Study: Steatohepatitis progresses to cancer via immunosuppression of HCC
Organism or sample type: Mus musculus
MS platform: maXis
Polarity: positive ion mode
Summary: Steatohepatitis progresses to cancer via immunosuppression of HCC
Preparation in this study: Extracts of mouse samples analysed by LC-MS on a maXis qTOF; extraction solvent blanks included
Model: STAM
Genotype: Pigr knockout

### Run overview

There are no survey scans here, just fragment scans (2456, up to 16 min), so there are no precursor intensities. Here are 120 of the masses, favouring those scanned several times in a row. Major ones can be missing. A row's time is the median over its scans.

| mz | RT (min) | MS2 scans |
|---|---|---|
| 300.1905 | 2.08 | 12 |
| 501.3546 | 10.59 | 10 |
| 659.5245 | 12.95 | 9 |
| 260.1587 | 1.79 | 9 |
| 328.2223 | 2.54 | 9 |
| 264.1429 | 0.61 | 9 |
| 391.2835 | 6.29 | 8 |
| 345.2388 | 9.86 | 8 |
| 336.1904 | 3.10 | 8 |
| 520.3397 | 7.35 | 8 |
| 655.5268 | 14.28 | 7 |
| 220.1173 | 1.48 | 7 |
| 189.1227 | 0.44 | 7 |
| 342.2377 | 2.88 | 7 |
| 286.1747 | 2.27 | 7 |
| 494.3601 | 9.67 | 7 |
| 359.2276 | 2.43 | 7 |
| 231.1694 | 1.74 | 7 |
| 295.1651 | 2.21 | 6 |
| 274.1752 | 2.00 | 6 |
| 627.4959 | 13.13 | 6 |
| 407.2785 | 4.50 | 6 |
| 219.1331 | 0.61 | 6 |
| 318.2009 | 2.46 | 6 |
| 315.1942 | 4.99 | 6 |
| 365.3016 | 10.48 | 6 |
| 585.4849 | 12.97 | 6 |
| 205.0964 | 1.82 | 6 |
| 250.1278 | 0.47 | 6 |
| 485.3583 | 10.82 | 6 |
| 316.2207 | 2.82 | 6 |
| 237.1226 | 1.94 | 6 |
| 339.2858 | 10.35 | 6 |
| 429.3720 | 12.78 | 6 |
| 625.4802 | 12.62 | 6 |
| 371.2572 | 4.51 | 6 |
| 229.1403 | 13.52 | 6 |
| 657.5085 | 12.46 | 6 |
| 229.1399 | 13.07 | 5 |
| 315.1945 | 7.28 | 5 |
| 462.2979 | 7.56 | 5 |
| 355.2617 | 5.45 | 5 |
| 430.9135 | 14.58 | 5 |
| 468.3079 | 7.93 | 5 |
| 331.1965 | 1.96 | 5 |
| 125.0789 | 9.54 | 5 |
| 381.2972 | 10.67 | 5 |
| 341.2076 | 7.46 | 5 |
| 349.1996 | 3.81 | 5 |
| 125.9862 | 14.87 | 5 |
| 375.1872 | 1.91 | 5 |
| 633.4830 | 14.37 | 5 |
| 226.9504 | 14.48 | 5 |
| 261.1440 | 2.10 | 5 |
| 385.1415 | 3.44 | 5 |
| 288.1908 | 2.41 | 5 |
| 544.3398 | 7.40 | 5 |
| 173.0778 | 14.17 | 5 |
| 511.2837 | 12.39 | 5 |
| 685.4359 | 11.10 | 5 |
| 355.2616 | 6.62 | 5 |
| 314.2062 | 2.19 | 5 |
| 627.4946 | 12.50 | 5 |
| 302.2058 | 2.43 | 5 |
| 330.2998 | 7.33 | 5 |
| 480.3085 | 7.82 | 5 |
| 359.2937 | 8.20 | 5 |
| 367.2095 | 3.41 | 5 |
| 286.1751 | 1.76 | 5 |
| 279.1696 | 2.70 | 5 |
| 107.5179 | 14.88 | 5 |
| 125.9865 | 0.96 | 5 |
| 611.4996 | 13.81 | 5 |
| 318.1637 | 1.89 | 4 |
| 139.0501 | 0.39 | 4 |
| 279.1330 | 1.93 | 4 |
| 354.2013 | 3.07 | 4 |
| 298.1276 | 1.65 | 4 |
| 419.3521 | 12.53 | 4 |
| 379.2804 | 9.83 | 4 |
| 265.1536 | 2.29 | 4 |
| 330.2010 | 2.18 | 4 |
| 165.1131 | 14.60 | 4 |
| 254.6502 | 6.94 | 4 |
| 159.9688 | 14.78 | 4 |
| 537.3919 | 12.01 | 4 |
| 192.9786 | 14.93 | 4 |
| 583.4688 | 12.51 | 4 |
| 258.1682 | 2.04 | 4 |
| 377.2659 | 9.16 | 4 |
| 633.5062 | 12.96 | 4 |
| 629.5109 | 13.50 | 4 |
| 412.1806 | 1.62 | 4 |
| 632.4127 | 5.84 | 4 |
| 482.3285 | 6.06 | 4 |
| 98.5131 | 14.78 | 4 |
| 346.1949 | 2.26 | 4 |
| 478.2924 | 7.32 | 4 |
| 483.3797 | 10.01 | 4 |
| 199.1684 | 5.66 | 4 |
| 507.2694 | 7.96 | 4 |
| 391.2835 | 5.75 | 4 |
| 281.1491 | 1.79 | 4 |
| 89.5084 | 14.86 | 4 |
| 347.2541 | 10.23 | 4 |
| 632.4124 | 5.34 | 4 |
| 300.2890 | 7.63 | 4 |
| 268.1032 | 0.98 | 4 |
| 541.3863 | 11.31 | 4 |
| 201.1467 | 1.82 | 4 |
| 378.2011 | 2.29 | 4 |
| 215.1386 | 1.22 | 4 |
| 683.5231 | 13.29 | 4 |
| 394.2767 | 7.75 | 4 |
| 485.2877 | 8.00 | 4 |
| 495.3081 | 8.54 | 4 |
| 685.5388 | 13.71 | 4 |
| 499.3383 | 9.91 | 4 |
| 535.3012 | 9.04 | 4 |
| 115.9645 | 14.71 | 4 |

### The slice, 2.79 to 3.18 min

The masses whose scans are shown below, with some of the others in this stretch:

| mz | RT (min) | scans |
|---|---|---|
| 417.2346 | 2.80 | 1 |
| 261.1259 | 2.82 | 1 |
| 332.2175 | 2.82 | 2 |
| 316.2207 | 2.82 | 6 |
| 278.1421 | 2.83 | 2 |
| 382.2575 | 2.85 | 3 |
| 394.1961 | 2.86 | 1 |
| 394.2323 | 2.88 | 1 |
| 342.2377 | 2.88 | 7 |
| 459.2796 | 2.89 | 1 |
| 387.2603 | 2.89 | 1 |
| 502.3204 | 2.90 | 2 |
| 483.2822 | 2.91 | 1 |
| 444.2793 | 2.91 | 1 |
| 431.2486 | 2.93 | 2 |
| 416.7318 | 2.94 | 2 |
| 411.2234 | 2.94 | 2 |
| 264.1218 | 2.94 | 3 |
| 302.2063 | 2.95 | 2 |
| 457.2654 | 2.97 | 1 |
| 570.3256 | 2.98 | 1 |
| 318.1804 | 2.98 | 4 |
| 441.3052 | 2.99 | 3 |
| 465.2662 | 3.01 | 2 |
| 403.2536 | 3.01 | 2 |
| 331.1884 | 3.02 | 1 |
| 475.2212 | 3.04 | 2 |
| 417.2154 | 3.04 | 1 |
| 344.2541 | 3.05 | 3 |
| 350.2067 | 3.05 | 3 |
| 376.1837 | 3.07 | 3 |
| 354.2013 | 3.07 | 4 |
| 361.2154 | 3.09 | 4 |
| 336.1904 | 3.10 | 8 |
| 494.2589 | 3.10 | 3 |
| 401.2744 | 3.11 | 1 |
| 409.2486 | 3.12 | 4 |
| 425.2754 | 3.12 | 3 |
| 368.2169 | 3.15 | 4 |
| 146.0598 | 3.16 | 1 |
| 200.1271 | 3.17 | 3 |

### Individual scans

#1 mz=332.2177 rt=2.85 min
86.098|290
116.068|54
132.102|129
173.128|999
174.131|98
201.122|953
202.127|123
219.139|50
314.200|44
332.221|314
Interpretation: Ion C15H30N3O5+, likely [M+H]+ of C15H29N3O5; structure open. (p = 0.97). Likely class: Carboxylic acids and derivatives.
Chance of each structure for C15H29N3O5 [M+H]+: 23% Ser-Leu-Leu, CC(C)CC(NC(=O)C(CC(C)C)NC(=O)C(N)CO)C(=O)O | 9% Ser-Leu-Ile, CCC(C)C(NC(=O)C(CC(C)C)NC(=O)C(N)CO)C(=O)O | 7% Ser-Ile-Leu, CCC(C)C(NC(=O)C(N)CO)C(=O)NC(CC(C)C)C(=O)O | 5% Ser-Ile-Ile, CCC(C)C(NC(=O)C(NC(=O)C(N)CO)C(C)CC)C(=O)O | 56% other
Peaks: m/z 132.102 C6H14NO2+ | m/z 173.128 C8H17N2O2+ | m/z 201.122 C9H17N2O3+ | m/z 219.139 C14H19O2+

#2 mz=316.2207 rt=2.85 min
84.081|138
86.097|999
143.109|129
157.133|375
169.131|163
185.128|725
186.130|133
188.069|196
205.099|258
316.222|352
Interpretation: Ion C15H30N3O4+, likely [M+H]+ of C15H29N3O4; structure open. This scan alone may not settle the call. (p = 0.89).
Peaks: m/z 84.081 C5H10N+ | m/z 86.097 C5H12N+ | m/z 157.133 C8H17N2O+ | m/z 185.128 C9H17N2O2+ | m/z 316.222 C15H30N3O4+ precursor

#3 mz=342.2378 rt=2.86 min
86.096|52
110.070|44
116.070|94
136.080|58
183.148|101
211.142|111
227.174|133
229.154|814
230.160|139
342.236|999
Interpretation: Likely diprotin A, CCC(C)C(N)C(=O)N1CCCC1C(=O)NC(C(=O)O)C(C)CC or a close isomer (C17H31N3O4, [M+H]+). (p = 0.89). Likely class: Carboxylic acids and derivatives.
Chance of each structure for C17H31N3O4 [M+H]+: 31% diprotin A, CCC(C)C(N)C(=O)N1CCCC1C(=O)NC(C(=O)O)C(C)CC | 6% Leu-Pro-Ile, CCC(C)C(NC(=O)C1CCCN1C(=O)C(N)CC(C)C)C(=O)O | 4% Ile-Pro-Leu, CCC(C)C(N)C(=O)N1CCCC1C(=O)NC(CC(C)C)C(=O)O | 3% Leu-Pro-Leu, CC(C)CC(N)C(=O)N1CCCC1C(=O)NC(CC(C)C)C(=O)O | 56% other
Peaks: m/z 86.096 C5H12N+ | m/z 110.070 C5H8N3+ | m/z 116.070 C5H10NO2+ | m/z 183.148 C10H19N2O+ | m/z 211.142 C11H19N2O2+ | m/z 227.174 C12H23N2O2+ | m/z 229.154 C11H21N2O3+ | m/z 342.236 C17H32N3O4+ precursor

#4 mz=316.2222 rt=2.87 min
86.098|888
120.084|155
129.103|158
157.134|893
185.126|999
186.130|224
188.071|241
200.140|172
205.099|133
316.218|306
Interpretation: Composition C15H30N3O4+; not identified further. This scan alone may not settle the call.

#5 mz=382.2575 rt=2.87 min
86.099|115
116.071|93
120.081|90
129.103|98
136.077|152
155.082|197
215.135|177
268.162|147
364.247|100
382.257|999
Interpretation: Tentative composition C21H36NO5+. This scan alone may not settle the call.

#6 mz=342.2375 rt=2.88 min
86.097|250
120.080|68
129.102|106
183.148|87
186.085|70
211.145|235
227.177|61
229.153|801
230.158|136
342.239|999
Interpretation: Likely diprotin A, CCC(C)C(N)C(=O)N1CCCC1C(=O)NC(C(=O)O)C(C)CC or a close isomer (C17H31N3O4, [M+H]+). (p = 0.88). Likely class: Carboxylic acids and derivatives.
Chance of each structure for C17H31N3O4 [M+H]+: 31% diprotin A, CCC(C)C(N)C(=O)N1CCCC1C(=O)NC(C(=O)O)C(C)CC | 6% Leu-Pro-Ile, CCC(C)C(NC(=O)C1CCCN1C(=O)C(N)CC(C)C)C(=O)O | 4% Ile-Pro-Leu, CCC(C)C(N)C(=O)N1CCCC1C(=O)NC(CC(C)C)C(=O)O | 3% Leu-Pro-Leu, CC(C)CC(N)C(=O)N1CCCC1C(=O)NC(CC(C)C)C(=O)O | 56% other
Peaks: m/z 86.097 C5H12N+ | m/z 120.080 C8H10N+ | m/z 129.102 C6H13N2O+ | m/z 183.148 C10H19N2O+ | m/z 211.145 C11H19N2O2+ | m/z 229.153 C11H21N2O3+ | m/z 342.239 C17H32N3O4+ precursor

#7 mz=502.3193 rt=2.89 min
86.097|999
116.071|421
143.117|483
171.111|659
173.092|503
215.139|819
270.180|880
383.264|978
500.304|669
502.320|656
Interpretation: Small ions: 116.071 C5H10NO2+, 86.097 C5H12N+.

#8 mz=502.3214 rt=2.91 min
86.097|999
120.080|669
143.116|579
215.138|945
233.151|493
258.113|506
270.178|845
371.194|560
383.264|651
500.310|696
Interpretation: Small ions: 120.080 C8H10N+, 86.097 C5H12N+.

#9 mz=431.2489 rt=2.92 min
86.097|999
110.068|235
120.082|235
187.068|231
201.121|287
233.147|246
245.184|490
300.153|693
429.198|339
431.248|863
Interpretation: Ion C19H35N4O7+, likely [M+H]+ of C19H34N4O7; structure open. This scan alone may not settle the call. (p = 0.86).
Peaks: m/z 86.097 C5H12N+ | m/z 245.184 C12H25N2O3+ | m/z 300.153 C13H22N3O5+ | m/z 431.248 C19H35N4O7+ precursor

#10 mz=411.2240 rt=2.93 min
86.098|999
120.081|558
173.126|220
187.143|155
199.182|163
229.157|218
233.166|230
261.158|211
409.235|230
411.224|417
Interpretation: Tentative composition C19H31N4O6+. This ion alone may not settle the call. (p = 0.71).
Peaks: m/z 86.098 C5H12N+ | m/z 120.081 C8H10N+ | m/z 187.143 C9H19N2O2+ | m/z 261.158 C15H21N2O2+ | m/z 411.224 C19H31N4O6+ precursor

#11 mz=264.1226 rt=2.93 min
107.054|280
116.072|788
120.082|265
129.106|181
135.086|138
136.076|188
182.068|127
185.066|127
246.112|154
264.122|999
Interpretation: Ion C14H18NO4+, likely [M+H]+ of C14H17NO4; structure open.

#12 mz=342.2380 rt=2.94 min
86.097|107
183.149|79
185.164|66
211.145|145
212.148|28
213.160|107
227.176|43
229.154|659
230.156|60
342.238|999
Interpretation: Tentatively diprotin A, CCC(C)C(N)C(=O)N1CCCC1C(=O)NC(C(=O)O)C(C)CC or a related isomer (C17H31N3O4, [M+H]+). (p = 0.61). Likely class: Carboxylic acids and derivatives.
Chance of each structure for C17H31N3O4 [M+H]+: 16% diprotin A, CCC(C)C(N)C(=O)N1CCCC1C(=O)NC(C(=O)O)C(C)CC | 84% other
Peaks: m/z 86.097 C5H12N+ | m/z 183.149 C10H19N2O+ | m/z 185.164 C10H21N2O+ | m/z 211.145 C11H19N2O2+ | m/z 213.160 C11H21N2O2+ | m/z 227.176 C12H23N2O2+ | m/z 229.154 C11H21N2O3+ | m/z 342.238 C17H32N3O4+ precursor

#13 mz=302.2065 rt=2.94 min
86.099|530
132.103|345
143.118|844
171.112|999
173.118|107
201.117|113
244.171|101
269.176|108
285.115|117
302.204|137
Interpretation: Ion C14H28N3O4+, likely [M+H]+ of C14H27N3O4; structure open. (p = 0.80).
Chance of each structure for C14H27N3O4 [M+H]+: 12% Gly-Leu-Ile, CCC(C)C(NC(=O)C(CC(C)C)NC(=O)CN)C(=O)O | 12% Gly-Ile-Ile, CCC(C)C(NC(=O)C(NC(=O)CN)C(C)CC)C(=O)O | 11% Gly-Leu-Leu, CC(C)CC(NC(=O)C(CC(C)C)NC(=O)CN)C(=O)O | 9% Gly-Ile-Leu, CCC(C)C(NC(=O)CN)C(=O)NC(CC(C)C)C(=O)O | 5% Ala-Val-Leu, CC(C)CC(NC(=O)C(NC(=O)C(C)N)C(C)C)C(=O)O | 51% other
Peaks: m/z 143.118 C7H15N2O+ | m/z 171.112 C8H15N2O2+ | m/z 302.204 C14H28N3O4+ precursor

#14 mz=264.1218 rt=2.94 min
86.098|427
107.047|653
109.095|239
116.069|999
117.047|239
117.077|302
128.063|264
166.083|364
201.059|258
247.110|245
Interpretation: Not annotated.

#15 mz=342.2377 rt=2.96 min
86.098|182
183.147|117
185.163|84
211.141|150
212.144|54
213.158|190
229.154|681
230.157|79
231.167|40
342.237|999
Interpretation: Tentatively diprotin A, CCC(C)C(N)C(=O)N1CCCC1C(=O)NC(C(=O)O)C(C)CC or a related isomer (C17H31N3O4, [M+H]+). (p = 0.61). Likely class: Carboxylic acids and derivatives.
Chance of each structure for C17H31N3O4 [M+H]+: 16% diprotin A, CCC(C)C(N)C(=O)N1CCCC1C(=O)NC(C(=O)O)C(C)CC | 84% other
Peaks: m/z 183.147 C10H19N2O+ | m/z 185.163 C10H21N2O+ | m/z 213.158 C11H21N2O2+ | m/z 229.154 C11H21N2O3+ | m/z 342.237 C17H32N3O4+ precursor

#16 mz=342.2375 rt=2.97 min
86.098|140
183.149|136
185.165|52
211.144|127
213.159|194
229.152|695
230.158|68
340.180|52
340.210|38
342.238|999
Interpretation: [M+H]+ of C17H31N3O4. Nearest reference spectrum diprotin A, CCC(C)C(N)C(=O)N1CCCC1C(=O)NC(C(=O)O)C(C)CC; the fit is partial, so an isomer is as likely. (Organic acids and derivatives > Carboxylic acids and derivatives).
Peaks: m/z 183.149 C10H19N2O+ | m/z 211.144 C11H19N2O2+ | m/z 229.152 C11H21N2O3+ | m/z 342.238 C17H32N3O4+ precursor

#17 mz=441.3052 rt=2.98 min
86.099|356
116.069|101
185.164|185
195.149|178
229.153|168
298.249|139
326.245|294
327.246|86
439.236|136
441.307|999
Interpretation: Tentative composition C22H41N4O5+. This scan alone may not settle the call. (p = 0.84).
Peaks: m/z 185.164 C10H21N2O+ | m/z 195.149 C11H19N2O+ | m/z 229.153 C11H21N2O3+ | m/z 298.249 C16H32N3O2+ | m/z 441.307 C22H41N4O5+ precursor

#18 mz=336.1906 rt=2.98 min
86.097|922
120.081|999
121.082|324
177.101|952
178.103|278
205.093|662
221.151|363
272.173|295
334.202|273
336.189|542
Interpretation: Tentative composition C17H26N3O4+. (p = 0.58).
Chance of each structure for C17H25N3O4 [M+H]+: 15% Phe-Gly-Leu, CC(C)CC(NC(=O)CNC(=O)C(N)Cc1ccccc1)C(=O)O | 9% Gly-Phe-Leu, CC(C)CC(NC(=O)C(Cc1ccccc1)NC(=O)CN)C(=O)O | 8% Leu-Gly-Phe, CC(C)CC(N)C(=O)NCC(=O)NC(Cc1ccccc1)C(=O)O | 6% Gly-Leu-Phe, CC(C)CC(NC(=O)CN)C(=O)NC(Cc1ccccc1)C(=O)O | 5% Gly-Phe-Ile, CCC(C)C(NC(=O)C(Cc1ccccc1)NC(=O)CN)C(=O)O | 57% other
Peaks: m/z 86.097 C5H12N+ | m/z 120.081 C8H10N+ | m/z 177.101 C10H13N2O+ | m/z 221.151 C9H21N2O4+ | m/z 336.189 C17H26N3O4+ precursor

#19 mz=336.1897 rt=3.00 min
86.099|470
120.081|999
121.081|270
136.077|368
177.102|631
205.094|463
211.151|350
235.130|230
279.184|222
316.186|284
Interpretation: Tentative composition C17H26N3O4+.

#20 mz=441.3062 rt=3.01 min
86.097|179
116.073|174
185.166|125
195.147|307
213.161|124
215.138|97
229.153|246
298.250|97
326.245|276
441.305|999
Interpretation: Ion C22H41N4O5+, likely [M+H]+ of C22H40N4O5; structure open. (p = 0.91).
Peaks: m/z 86.097 C5H12N+ | m/z 185.166 C10H21N2O+ | m/z 195.147 C11H19N2O+ | m/z 213.161 C11H21N2O2+ | m/z 215.138 C10H19N2O3+ | m/z 229.153 C11H21N2O3+ | m/z 441.305 C22H41N4O5+ precursor

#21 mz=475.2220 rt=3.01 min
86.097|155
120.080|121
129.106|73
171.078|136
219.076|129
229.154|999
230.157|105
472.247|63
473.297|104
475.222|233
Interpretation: Ion C20H35N4O7S+, likely [M+H]+ of C20H34N4O7S; structure open. (p = 0.75).
Chance of each structure for C20H34N4O7S [M+H]+: 9% CCC(C)C(NC(=O)C1CCCN1C(=O)C(CCSC)NC(=O)C(N)CC(=O)O)C(=O)O (in silico) | 4% CSCCC(NC(=O)C(N)CC(=O)O)C(=O)N1CCCC1C(=O)NC(CC(C)C)C(=O)O (in silico) | 87% other
Peaks: m/z 86.097 C5H12N+ | m/z 120.080 C8H10N+ | m/z 219.076 C11H11N2O3+ | m/z 229.154 C11H21N2O3+ | m/z 475.222 C20H35N4O7S+ precursor

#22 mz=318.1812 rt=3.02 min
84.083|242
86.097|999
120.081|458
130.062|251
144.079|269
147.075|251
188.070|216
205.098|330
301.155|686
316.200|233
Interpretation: Formula candidates: C17H24N3O3+ 0.84; C14H28N3O3S+ 0.15. Top candidate: [M+H]+ of C17H23N3O3. If C17H24N3O3+: fragment formulas: 301.155 C17H21N2O3+, 205.098 C11H13N2O2+, 188.070 C11H10NO2+, 147.075 C5H11N2O3+, 144.079 C10H10N+, 130.062 C4H8N3O2+, 120.081 C8H10N+, 86.097 C5H12N+. Mass differences fit NH3 to 301.155.

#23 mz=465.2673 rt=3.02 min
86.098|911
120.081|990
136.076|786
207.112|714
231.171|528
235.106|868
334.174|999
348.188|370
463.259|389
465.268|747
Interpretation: Tentative composition C23H37N4O6+. This scan alone may not settle the call. (p = 0.52).
Peaks: m/z 120.081 C8H10N+ | m/z 136.076 C8H10NO+ | m/z 207.112 C11H15N2O2+ | m/z 231.171 C11H23N2O3+ | m/z 235.106 C12H15N2O3+ | m/z 334.174 C17H24N3O4+ | m/z 348.188 C18H26N3O4+ | m/z 465.268 C23H37N4O6+ precursor

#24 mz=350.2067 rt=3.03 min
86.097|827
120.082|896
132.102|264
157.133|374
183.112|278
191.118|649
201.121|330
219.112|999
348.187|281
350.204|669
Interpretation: Ion C18H28N3O4+, likely [M+H]+ of C18H27N3O4; structure open.

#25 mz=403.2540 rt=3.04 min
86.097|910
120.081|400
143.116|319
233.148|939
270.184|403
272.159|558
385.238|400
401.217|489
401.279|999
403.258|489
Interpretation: Small ions: 120.081 C8H10N+, 86.097 C5H12N+.

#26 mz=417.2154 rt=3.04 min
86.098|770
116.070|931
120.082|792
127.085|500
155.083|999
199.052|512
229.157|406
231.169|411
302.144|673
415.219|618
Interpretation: Small ions: 120.082 C8H10N+, 116.070 C5H10NO2+.

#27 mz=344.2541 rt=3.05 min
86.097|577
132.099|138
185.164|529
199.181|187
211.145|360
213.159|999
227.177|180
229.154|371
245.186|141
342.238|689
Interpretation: Ion C17H34N3O4+, likely [M+H]+ of C17H33N3O4; structure open. (p = 0.97).
Peaks: m/z 86.097 C5H12N+ | m/z 185.164 C10H21N2O+ | m/z 199.181 C11H23N2O+ | m/z 213.159 C11H21N2O2+ | m/z 227.177 C12H23N2O2+ | m/z 229.154 C11H21N2O3+ | m/z 245.186 C12H25N2O3+

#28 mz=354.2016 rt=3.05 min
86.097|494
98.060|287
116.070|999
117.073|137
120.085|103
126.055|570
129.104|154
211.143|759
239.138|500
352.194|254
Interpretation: Ion C17H28N3O5+, likely [M+H]+ of C17H27N3O5; structure open. (p = 0.92). Likely class: Carboxylic acids and derivatives.
Chance of each structure for C17H27N3O5 [M+H]+: 12% CCC(C)C(NC(=O)C1CCCN1C=O)C(=O)N1CCCC1C(=O)O (in silico) | 6% CC(C)CC(NC(=O)C1CCCN1C=O)C(=O)N1CCCC1C(=O)O (in silico) | 82% other
Peaks: m/z 86.097 C5H12N+ | m/z 98.060 C5H8NO+ | m/z 116.070 C5H10NO2+ | m/z 126.055 C6H8NO2+ | m/z 211.143 C11H19N2O2+ | m/z 239.138 C12H19N2O3+

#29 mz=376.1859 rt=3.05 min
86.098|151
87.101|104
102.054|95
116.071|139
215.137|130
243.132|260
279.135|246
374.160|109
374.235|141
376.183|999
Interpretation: Appears at about the same time as scan 28, and together they fit one molecule, C17H27N3O5, as [M+H]+ there and [M+Na]+ here. So this ion is probably C17H27N3NaO5+.
Peaks: m/z 102.054 C4H8NO2+ | m/z 116.071 C5H10NO2+ | m/z 279.135 C14H19N2O4+ | m/z 376.183 C17H27N3NaO5+ precursor

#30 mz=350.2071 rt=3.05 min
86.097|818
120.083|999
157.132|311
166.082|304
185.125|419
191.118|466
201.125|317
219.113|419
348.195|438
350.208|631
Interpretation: Tentative composition C18H28N3O4+.

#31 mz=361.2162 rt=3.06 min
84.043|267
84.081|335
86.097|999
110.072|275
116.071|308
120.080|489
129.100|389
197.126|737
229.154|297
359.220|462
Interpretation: Small ions: 120.080 C8H10N+, 116.071 C5H10NO2+, 86.097 C5H12N+, 84.081 C5H10N+.

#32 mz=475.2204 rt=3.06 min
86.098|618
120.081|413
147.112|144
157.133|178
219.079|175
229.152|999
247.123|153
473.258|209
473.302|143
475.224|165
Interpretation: Tentative composition C20H35N4O7S+. This scan alone may not settle the call.

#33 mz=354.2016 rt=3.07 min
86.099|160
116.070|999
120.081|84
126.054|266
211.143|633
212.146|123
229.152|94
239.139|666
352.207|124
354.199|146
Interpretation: Ion C17H28N3O5+, likely [M+H]+ of C17H27N3O5; structure open. (p = 0.93). Likely class: Carboxylic acids and derivatives.
Chance of each structure for C17H27N3O5 [M+H]+: 12% CCC(C)C(NC(=O)C1CCCN1C=O)C(=O)N1CCCC1C(=O)O (in silico) | 6% CC(C)CC(NC(=O)C1CCCN1C=O)C(=O)N1CCCC1C(=O)O (in silico) | 82% other
Peaks: m/z 116.070 C5H10NO2+ | m/z 120.081 C8H10N+ | m/z 126.054 C6H8NO2+ | m/z 211.143 C11H19N2O2+ | m/z 239.139 C12H19N2O3+ | m/z 354.199 C17H28N3O5+ precursor

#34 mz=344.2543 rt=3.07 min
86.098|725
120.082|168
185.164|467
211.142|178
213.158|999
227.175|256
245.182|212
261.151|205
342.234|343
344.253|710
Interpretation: Tentative composition C17H34N3O4+. This scan alone may not settle the call. (p = 0.86).
Chance of each structure for C17H33N3O4 [M+H]+: 25% Val-Ile-Ile, CCC(C)C(NC(=O)C(NC(=O)C(N)C(C)C)C(C)CC)C(=O)O | 5% Val-Ile-Leu, CCC(C)C(NC(=O)C(N)C(C)C)C(=O)NC(CC(C)C)C(=O)O | 3% Ile-Val-Ile, CCC(C)C(N)C(=O)NC(C(=O)NC(C(=O)O)C(C)CC)C(C)C | 3% Ile-Val-Leu, CCC(C)C(N)C(=O)NC(C(=O)NC(CC(C)C)C(=O)O)C(C)C | 3% Leu-Val-Ile, CCC(C)C(NC(=O)C(NC(=O)C(N)CC(C)C)C(C)C)C(=O)O | 61% other
Peaks: m/z 120.082 C8H10N+ | m/z 185.164 C10H21N2O+ | m/z 211.142 C11H19N2O2+ | m/z 213.158 C11H21N2O2+ | m/z 227.175 C12H23N2O2+ | m/z 344.253 C17H34N3O4+ precursor

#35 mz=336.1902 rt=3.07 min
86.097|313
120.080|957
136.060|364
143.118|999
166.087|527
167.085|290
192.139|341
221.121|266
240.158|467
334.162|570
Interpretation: Tentative composition C17H26N3O4+.

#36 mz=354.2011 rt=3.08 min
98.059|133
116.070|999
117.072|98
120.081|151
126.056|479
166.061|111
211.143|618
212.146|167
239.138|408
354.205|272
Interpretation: Ion C17H28N3O5+, likely [M+H]+ of C17H27N3O5; structure open. (p = 0.93). Likely class: Carboxylic acids and derivatives.
Chance of each structure for C17H27N3O5 [M+H]+: 12% CCC(C)C(NC(=O)C1CCCN1C=O)C(=O)N1CCCC1C(=O)O (in silico) | 6% CC(C)CC(NC(=O)C1CCCN1C=O)C(=O)N1CCCC1C(=O)O (in silico) | 82% other
Peaks: m/z 98.059 C5H8NO+ | m/z 116.070 C5H10NO2+ | m/z 120.081 C8H10N+ | m/z 166.061 C7H8N3O2+ | m/z 211.143 C11H19N2O2+ | m/z 239.138 C12H19N2O3+ | m/z 354.205 C17H28N3O5+ precursor

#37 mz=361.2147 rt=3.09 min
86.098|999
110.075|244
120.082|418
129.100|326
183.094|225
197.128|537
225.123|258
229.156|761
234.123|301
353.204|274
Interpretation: Small ions: 120.082 C8H10N+.

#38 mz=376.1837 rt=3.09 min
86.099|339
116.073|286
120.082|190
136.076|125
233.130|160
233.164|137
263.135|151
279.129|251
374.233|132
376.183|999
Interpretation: Elutes with scan 28, and the two masses fit one molecule, C17H27N3O5, as [M+H]+ there and [M+Na]+ here. Without that clue: Small ions: 136.076 C8H10NO+, 120.082 C8H10N+.

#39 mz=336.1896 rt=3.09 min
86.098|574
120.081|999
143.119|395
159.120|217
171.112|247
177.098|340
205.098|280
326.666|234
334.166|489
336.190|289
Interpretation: Tentative composition C17H26N3O4+. This scan alone may not settle the call.

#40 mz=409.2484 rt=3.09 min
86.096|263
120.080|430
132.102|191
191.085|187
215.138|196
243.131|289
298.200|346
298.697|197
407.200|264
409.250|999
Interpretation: Small ions: 132.102 C6H14NO2+, 120.080 C8H10N+, 86.096 C5H12N+.

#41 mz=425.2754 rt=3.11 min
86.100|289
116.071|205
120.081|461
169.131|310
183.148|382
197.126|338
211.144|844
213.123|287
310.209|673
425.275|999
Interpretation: Ion C21H37N4O5+, likely [M+H]+ of C21H36N4O5; structure open. (p = 0.95).
Chance of each structure for C21H36N4O5 [M+H]+: 9% CC(C)CC(N)C(=O)N1CCCC1C(=O)NC(C(=O)N1CCCC1C(=O)O)C(C)C (in silico) | 3% CCC(C)C(N)C(=O)N1CCCC1C(=O)NC(C(=O)N1CCCC1C(=O)O)C(C)C (in silico) | 88% other
Peaks: m/z 116.071 C5H10NO2+ | m/z 120.081 C8H10N+ | m/z 183.148 C10H19N2O+ | m/z 197.126 C10H17N2O2+ | m/z 211.144 C11H19N2O2+ | m/z 213.123 C10H17N2O3+ | m/z 310.209 C16H28N3O3+ | m/z 425.275 C21H37N4O5+ precursor

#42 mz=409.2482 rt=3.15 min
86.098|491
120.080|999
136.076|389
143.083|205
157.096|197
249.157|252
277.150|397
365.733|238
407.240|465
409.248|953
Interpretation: Small ions: 120.080 C8H10N+.

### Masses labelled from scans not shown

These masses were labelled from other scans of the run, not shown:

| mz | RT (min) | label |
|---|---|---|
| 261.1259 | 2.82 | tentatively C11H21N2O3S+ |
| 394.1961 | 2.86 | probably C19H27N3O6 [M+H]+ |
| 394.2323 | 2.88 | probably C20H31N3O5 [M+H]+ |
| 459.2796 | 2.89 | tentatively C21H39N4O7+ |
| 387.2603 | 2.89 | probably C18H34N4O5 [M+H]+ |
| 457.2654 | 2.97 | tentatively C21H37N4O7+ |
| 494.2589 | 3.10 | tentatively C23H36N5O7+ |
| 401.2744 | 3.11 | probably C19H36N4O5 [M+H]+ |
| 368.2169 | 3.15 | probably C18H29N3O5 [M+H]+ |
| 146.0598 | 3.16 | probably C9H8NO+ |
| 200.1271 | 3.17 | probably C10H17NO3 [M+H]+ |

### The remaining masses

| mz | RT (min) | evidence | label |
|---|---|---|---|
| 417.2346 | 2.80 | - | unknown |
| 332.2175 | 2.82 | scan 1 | probably C15H29N3O5 [M+H]+ |
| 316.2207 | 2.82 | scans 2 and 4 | probably C15H29N3O4 [M+H]+ |
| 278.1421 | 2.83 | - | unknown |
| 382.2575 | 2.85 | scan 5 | tentatively C21H36NO5+ |
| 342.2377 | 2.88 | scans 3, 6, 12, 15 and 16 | likely diprotin A or an isomer, C17H31N3O4 [M+H]+ |
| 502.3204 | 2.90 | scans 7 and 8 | unknown |
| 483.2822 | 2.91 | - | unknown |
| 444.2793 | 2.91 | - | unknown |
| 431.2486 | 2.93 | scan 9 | probably C19H34N4O7 [M+H]+ |
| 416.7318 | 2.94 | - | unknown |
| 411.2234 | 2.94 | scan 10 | tentatively C19H31N4O6+ |
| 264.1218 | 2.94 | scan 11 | probably C14H17NO4 [M+H]+ |
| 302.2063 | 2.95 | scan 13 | probably C14H27N3O4 [M+H]+ |
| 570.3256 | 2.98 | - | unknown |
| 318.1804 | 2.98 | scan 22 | unknown |
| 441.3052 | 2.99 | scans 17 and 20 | probably C22H40N4O5 [M+H]+ |
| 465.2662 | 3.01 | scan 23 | tentatively C23H37N4O6+ |
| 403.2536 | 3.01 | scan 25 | unknown |
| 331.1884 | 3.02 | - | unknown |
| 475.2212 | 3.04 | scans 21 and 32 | probably C20H34N4O7S [M+H]+ |
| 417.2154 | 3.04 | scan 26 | unknown |
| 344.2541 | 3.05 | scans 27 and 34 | probably C17H33N3O4 [M+H]+ |
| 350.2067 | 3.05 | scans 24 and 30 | probably C18H27N3O4 [M+H]+ |
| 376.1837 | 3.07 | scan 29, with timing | probably [M+Na]+ of the molecule that gives 354.2013 (C17H27N3O5) |
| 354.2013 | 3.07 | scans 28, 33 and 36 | probably C17H27N3O5 [M+H]+ |
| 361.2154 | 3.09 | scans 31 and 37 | unknown |
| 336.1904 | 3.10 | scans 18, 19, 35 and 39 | tentatively C17H26N3O4+ |
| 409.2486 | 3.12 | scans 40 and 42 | unknown |
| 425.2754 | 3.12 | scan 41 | probably C21H36N4O5 [M+H]+ |

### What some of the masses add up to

- At 3.07 min, 2 masses probably come from one molecule, C17H27N3O5: 354.2013 [M+H]+ and 376.1837 [M+Na]+.